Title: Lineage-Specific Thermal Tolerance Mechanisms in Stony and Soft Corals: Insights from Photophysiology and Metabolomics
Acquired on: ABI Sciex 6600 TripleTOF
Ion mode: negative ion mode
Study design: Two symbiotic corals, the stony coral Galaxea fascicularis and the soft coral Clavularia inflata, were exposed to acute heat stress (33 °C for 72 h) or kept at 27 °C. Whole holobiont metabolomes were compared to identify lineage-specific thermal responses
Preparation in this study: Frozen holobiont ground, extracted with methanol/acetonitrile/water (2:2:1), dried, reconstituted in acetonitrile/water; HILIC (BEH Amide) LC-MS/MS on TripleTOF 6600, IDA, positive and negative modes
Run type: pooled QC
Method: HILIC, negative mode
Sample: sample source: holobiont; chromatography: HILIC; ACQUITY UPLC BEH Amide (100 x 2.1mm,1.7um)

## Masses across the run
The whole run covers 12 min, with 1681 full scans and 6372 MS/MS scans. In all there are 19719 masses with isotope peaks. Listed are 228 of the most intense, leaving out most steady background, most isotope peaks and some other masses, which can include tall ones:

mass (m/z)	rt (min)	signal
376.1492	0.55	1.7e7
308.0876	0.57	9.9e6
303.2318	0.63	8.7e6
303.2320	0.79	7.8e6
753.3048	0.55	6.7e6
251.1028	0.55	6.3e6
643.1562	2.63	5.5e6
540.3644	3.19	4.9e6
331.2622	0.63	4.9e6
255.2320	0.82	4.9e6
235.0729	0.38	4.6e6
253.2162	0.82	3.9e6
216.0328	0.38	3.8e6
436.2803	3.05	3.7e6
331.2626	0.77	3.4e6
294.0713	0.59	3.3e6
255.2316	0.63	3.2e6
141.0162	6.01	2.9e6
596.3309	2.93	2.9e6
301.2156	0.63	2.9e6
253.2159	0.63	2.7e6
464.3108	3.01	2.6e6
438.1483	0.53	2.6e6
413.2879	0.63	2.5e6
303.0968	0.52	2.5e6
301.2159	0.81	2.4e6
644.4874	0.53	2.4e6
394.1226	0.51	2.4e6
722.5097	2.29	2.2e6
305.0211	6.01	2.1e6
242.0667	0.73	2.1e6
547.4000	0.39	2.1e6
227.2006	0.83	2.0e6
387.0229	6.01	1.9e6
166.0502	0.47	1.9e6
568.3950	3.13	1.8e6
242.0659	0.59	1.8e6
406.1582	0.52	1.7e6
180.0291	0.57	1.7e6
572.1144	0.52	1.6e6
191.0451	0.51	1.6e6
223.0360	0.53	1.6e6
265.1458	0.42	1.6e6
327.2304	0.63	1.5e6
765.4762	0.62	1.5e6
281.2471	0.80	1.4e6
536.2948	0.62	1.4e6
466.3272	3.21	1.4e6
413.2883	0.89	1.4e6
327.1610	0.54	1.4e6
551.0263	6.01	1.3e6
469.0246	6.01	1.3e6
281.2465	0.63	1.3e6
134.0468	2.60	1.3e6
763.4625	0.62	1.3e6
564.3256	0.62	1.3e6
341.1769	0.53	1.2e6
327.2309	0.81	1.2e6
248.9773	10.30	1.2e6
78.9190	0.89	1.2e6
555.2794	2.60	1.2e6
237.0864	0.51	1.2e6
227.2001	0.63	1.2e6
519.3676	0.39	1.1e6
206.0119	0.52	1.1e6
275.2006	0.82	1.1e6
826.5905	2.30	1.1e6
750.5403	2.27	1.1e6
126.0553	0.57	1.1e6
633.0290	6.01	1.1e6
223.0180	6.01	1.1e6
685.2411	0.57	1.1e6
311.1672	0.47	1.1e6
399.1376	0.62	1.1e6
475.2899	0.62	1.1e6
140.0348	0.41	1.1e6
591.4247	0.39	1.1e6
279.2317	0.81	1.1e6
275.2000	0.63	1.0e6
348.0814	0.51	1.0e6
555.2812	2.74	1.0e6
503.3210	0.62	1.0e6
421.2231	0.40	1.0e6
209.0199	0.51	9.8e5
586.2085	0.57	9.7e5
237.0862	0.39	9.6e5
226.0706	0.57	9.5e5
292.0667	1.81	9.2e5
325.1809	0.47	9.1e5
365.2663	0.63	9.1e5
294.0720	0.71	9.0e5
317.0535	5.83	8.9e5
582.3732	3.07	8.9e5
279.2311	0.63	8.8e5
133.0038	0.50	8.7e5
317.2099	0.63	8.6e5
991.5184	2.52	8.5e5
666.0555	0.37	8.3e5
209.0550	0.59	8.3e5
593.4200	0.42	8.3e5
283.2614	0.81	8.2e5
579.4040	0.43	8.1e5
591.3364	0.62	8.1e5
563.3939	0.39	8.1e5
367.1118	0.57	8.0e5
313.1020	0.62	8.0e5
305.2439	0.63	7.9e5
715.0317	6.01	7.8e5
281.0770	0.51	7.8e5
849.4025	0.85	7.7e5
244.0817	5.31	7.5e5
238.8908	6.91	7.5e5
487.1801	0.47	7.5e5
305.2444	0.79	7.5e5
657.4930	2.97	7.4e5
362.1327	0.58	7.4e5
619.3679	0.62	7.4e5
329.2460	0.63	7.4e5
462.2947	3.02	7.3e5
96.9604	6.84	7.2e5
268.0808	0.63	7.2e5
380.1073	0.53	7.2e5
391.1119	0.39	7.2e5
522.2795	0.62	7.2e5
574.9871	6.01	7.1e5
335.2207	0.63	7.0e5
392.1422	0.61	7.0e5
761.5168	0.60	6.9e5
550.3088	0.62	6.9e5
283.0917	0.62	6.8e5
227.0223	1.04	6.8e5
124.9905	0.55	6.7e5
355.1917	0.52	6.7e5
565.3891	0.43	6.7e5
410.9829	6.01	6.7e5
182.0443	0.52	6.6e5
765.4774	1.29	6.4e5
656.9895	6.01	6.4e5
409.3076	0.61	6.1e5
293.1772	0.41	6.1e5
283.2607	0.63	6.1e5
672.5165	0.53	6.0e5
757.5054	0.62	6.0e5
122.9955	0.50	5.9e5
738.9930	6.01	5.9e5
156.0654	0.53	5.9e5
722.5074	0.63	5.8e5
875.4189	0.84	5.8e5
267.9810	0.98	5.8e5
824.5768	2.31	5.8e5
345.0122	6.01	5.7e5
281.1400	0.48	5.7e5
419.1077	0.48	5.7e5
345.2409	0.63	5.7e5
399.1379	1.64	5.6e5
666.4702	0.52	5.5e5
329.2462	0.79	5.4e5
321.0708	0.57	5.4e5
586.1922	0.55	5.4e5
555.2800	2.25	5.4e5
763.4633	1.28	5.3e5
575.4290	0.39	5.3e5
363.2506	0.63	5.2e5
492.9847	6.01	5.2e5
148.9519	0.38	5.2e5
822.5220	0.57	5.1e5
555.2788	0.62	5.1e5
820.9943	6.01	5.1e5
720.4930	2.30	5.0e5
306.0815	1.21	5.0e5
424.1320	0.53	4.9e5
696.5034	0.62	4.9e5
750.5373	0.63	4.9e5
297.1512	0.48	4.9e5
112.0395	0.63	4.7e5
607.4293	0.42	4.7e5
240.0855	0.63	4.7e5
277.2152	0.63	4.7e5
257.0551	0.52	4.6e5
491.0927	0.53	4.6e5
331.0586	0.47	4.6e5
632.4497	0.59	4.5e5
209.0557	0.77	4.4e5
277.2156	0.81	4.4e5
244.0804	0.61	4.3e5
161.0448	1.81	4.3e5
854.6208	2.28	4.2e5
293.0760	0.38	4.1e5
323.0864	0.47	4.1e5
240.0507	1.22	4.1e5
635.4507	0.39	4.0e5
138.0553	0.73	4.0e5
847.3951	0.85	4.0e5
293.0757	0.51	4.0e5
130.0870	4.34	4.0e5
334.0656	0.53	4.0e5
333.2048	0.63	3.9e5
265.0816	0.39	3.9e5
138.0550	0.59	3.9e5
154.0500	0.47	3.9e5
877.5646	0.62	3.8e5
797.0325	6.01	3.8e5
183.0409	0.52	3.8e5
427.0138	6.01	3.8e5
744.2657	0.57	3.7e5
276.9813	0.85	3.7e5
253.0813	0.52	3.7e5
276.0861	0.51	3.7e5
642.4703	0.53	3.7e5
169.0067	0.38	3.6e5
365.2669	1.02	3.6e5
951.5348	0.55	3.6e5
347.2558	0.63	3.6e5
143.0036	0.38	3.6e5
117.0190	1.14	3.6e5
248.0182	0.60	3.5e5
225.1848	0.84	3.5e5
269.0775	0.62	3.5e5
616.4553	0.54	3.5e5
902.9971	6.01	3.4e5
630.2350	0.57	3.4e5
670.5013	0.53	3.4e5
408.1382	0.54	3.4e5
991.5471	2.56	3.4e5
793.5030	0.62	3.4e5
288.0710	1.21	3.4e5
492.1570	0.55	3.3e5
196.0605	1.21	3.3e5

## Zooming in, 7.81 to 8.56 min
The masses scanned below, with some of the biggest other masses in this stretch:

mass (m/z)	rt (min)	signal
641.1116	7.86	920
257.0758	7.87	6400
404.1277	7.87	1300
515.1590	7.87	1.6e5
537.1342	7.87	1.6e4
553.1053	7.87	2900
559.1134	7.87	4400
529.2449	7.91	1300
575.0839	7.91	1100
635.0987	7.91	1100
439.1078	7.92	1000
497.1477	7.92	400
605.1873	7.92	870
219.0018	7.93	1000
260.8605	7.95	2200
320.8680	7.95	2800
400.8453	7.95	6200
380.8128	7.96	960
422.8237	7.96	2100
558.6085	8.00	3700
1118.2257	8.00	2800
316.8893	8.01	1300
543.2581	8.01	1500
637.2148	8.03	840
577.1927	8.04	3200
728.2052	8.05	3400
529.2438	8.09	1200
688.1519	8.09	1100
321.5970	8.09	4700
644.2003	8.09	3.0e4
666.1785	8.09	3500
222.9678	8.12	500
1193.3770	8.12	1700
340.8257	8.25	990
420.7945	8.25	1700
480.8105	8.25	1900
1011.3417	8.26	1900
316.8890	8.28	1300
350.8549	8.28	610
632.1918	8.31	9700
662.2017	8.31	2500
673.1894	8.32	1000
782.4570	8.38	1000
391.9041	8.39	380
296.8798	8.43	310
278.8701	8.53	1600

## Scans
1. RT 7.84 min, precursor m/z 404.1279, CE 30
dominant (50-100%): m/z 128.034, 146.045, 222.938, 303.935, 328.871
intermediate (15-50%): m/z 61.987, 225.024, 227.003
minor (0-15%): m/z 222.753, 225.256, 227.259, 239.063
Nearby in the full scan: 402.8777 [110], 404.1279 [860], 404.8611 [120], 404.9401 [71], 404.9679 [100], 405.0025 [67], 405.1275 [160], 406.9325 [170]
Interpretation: The ion is C15H22N3O10-. Class: Carboxylic acids and derivatives. A better scan would help confirm this.
Peak formulas, by exact mass: 225.024 = C6H9O9- (C9H13N3O lost); 146.045 = C5H8NO4-; 128.034 = C5H6NO3-

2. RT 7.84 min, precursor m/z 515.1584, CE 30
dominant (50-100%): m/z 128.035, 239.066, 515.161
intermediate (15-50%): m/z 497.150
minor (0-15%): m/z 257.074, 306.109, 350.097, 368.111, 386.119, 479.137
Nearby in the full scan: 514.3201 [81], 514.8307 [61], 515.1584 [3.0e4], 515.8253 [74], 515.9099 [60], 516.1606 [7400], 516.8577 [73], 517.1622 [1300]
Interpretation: Ion C20H27N4O12-, likely [M-H]- of C20H28N4O12; structure open.
Peak formulas, by exact mass: 515.161 = C20H27N4O12- precursor; 497.150 = C20H25N4O11- (H2O lost); 128.035 = C5H6NO3-
Candidates for C20H28N4O12 [M-H]-, with the chance of each: O=C(O)CCC(NC(=O)C(CCC(=O)O)NC(=O)C(CCC(=O)O)NC(=O)C1CCC(=O)N1)C(=O)O (in silico): 0.13; O=C(O)CCC1NC(=O)C(CCC(=O)O)NC(=O)C(CCC(=O)O)NC(=O)C(CCC(=O)O)NC1=O (in silico): 0.07; other: 0.80

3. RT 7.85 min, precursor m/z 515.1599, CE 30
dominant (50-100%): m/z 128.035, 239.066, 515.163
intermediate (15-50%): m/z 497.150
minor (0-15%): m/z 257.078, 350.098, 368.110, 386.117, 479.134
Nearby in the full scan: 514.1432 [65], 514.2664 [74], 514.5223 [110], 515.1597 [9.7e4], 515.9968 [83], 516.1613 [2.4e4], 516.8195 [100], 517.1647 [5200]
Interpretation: Ion C20H27N4O12-, likely [M-H]- of C20H28N4O12; structure open.
Peak formulas, by exact mass: 515.163 = C20H27N4O12- precursor; 497.150 = C20H25N4O11- (H2O lost); 368.110 = C15H18N3O8- (C5H9NO4 lost); 239.066 = C10H11N2O5-; 128.035 = C5H6NO3-
Candidates for C20H28N4O12 [M-H]-, with the chance of each: O=C(O)CCC(NC(=O)C(CCC(=O)O)NC(=O)C(CCC(=O)O)NC(=O)C1CCC(=O)N1)C(=O)O (in silico): 0.13; O=C(O)CCC1NC(=O)C(CCC(=O)O)NC(=O)C(CCC(=O)O)NC(=O)C(CCC(=O)O)NC1=O (in silico): 0.07; other: 0.80

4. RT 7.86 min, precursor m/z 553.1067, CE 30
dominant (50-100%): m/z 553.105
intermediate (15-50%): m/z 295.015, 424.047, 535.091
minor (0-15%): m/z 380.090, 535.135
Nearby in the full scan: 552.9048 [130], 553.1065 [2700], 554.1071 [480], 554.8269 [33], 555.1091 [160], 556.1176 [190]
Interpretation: Formula candidates: C19H26N2O15P- 0.16. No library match.

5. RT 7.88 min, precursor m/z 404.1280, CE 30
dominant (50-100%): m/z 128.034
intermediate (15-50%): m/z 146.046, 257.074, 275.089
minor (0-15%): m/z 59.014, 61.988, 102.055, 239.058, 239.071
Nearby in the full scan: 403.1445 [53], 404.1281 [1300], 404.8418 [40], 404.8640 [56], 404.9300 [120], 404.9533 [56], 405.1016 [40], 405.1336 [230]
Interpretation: The ion is C15H22N3O10-. Class: Carboxylic acids and derivatives.
Peak formulas, by exact mass: 275.089 = C10H15N2O7- (C5H7NO3 lost); 146.046 = C5H8NO4-; 128.034 = C5H6NO3-; 102.055 = C4H8NO2-; 59.014 = C2H3O2-

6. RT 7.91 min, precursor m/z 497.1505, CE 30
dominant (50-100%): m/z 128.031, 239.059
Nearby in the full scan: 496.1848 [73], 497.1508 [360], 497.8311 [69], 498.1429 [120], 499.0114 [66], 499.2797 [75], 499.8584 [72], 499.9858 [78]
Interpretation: Best ion formula, uncertain: C20H25N4O11-. Another ion of the same compound would help confirm this.

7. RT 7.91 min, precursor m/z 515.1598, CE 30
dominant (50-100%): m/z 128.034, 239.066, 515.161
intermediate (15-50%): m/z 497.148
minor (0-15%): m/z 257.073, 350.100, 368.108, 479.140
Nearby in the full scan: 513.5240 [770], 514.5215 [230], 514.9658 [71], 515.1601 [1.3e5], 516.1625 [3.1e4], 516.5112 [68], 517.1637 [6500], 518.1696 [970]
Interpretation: Ion C20H27N4O12-, likely [M-H]- of C20H28N4O12; structure open.
Peak formulas, by exact mass: 515.161 = C20H27N4O12- precursor; 497.148 = C20H25N4O11- (H2O lost); 368.108 = C15H18N3O8- (C5H9NO4 lost); 128.034 = C5H6NO3-
Candidates for C20H28N4O12 [M-H]-, with the chance of each: O=C(O)CCC(NC(=O)C(CCC(=O)O)NC(=O)C(CCC(=O)O)NC(=O)C1CCC(=O)N1)C(=O)O (in silico): 0.13; O=C(O)CCC1NC(=O)C(CCC(=O)O)NC(=O)C(CCC(=O)O)NC(=O)C(CCC(=O)O)NC1=O (in silico): 0.07; other: 0.80

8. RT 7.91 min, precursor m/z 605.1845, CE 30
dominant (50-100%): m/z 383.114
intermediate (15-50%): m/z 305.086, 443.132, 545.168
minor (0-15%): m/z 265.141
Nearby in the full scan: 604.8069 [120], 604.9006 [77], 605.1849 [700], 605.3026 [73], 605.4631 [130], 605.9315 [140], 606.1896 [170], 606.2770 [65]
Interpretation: Best ion formula, uncertain: C29H33O14-.
Peak formulas, by exact mass: 545.168 = C27H29O12- (C2H4O2 lost); 443.132 = C23H23O9- (C6H10O5 lost); 383.114 = C21H19O7-; 305.086 = C12H17O9-; 265.141 = C15H21O4-

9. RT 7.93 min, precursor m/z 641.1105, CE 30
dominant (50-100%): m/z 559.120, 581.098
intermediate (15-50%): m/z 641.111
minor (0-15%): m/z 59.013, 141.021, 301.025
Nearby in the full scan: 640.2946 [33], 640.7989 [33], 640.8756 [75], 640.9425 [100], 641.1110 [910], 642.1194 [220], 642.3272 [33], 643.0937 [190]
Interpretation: Formula candidates: C27H29O16S- 0.17. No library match.

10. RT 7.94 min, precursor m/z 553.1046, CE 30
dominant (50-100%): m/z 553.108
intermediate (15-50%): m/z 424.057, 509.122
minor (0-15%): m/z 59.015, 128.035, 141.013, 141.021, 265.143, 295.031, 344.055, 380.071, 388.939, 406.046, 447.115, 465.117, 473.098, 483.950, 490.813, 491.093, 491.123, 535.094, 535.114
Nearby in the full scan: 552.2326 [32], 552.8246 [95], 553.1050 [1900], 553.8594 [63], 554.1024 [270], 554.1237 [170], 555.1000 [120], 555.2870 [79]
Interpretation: Mass differences fit H2O to 535.094. Low-mass fragments fit 59.015 C2H3O2-. Formula: undetermined. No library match.

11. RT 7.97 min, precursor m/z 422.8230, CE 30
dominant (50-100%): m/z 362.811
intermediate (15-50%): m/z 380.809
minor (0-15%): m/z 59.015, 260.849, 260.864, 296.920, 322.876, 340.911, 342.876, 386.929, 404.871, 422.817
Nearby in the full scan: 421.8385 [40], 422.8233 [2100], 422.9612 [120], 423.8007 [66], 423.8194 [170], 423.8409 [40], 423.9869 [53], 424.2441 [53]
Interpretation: Likely inorganic or metal-containing ion.

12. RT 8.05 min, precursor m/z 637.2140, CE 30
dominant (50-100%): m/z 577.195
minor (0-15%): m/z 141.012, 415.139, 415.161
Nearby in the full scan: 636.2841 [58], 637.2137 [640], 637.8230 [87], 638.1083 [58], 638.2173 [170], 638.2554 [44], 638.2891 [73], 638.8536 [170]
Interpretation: Best ion formula, uncertain: C23H41O20-. Another ion of the same compound would help confirm this.
Peak formulas, by exact mass: 577.195 = C21H37O18- (C2H4O2 lost)

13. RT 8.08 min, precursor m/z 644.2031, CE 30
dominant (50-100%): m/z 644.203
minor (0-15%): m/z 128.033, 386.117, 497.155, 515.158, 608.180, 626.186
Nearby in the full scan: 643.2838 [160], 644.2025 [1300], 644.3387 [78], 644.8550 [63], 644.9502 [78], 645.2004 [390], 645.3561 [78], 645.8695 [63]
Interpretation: Mass differences fit 2 H2O to 608.180, C5H7NO3 to 515.158. Formula: undetermined. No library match.

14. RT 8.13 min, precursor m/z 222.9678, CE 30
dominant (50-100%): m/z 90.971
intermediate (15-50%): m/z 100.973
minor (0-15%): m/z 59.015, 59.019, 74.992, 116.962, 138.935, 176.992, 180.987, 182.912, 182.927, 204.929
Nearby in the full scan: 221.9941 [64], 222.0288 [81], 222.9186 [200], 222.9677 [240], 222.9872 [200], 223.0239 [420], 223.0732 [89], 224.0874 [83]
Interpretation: Likely inorganic or metal-containing ion. The spectrum may be mixed.

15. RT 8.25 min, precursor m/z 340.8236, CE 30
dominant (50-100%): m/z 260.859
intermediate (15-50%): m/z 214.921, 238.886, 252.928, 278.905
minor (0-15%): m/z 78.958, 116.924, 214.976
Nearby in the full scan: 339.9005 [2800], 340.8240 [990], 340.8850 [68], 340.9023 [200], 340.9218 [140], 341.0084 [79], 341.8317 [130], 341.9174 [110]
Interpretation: Tentatively O=C(O)C1CC2(Cl)C(Cl)=C(Cl)C1(Cl)C2(Cl)Cl (C8H4Cl6O2, [M-H]-). Some main peaks are unassigned, so the spectrum may be mixed.

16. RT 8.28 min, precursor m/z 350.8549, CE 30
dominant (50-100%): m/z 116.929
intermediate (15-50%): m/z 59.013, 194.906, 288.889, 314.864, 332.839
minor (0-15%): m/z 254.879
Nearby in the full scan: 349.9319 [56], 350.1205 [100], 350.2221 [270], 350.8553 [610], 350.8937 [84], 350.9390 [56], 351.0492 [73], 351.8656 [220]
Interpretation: Likely inorganic or metal-containing ion.

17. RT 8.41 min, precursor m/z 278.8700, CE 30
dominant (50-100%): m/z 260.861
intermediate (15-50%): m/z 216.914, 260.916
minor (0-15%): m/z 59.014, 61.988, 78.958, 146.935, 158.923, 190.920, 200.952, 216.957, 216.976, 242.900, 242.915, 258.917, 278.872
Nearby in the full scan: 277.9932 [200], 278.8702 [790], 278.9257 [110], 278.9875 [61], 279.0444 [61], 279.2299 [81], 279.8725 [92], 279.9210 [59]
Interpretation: Likely inorganic or metal-containing ion.

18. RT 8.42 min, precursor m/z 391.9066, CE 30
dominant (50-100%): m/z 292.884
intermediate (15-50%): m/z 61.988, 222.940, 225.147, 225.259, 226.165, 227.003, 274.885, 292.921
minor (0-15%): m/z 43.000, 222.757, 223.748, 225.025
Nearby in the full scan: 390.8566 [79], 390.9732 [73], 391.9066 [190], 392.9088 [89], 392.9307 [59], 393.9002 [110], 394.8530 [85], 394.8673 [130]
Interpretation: Likely inorganic or metal-containing ion. A better scan would help confirm this. The spectrum may be mixed.

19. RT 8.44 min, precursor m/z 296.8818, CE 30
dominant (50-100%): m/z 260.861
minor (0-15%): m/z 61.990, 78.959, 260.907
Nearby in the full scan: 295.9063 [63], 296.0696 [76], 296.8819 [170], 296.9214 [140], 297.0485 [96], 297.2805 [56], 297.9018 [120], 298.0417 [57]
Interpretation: Mass differences fit 2 H2O to 260.861. Formula candidates: C7H4BrCl2N2O2- 0.46. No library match. The spectrum may be mixed.

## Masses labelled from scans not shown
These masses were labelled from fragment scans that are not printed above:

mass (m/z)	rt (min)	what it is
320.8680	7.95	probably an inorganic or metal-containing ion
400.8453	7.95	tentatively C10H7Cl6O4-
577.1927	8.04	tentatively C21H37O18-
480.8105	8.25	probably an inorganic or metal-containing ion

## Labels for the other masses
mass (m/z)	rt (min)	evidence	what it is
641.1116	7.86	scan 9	unassigned
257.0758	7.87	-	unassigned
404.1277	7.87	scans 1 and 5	probably C15H22N3O10-
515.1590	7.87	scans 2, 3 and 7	probably C20H28N4O12 [M-H]-
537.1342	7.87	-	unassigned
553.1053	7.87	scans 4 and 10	unassigned
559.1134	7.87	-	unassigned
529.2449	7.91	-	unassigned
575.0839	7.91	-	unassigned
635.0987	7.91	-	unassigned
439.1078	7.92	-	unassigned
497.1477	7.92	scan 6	tentatively C20H25N4O11-
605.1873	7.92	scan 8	tentatively C29H33O14-
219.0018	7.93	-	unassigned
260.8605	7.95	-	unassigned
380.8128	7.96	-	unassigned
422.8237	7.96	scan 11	probably an inorganic or metal-containing ion
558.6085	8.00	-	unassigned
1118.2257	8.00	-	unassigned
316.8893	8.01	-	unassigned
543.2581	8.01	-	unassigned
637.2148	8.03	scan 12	tentatively C23H41O20-
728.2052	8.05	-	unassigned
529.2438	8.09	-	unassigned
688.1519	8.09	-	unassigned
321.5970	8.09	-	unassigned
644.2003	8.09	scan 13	unassigned
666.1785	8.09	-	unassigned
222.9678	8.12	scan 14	probably an inorganic or metal-containing ion
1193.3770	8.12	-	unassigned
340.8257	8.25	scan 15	tentatively O=C(O)C1CC2(Cl)C(Cl)=C(Cl)C1(Cl)C2(Cl)Cl, C8H4Cl6O2 [M-H]- (the spectrum may be mixed)
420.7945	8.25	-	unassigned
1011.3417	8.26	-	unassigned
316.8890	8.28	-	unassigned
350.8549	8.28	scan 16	probably an inorganic or metal-containing ion
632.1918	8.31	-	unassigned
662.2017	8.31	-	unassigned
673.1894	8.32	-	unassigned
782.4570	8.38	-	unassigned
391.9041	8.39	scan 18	probably an inorganic or metal-containing ion
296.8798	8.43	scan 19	unassigned
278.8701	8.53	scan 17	probably an inorganic or metal-containing ion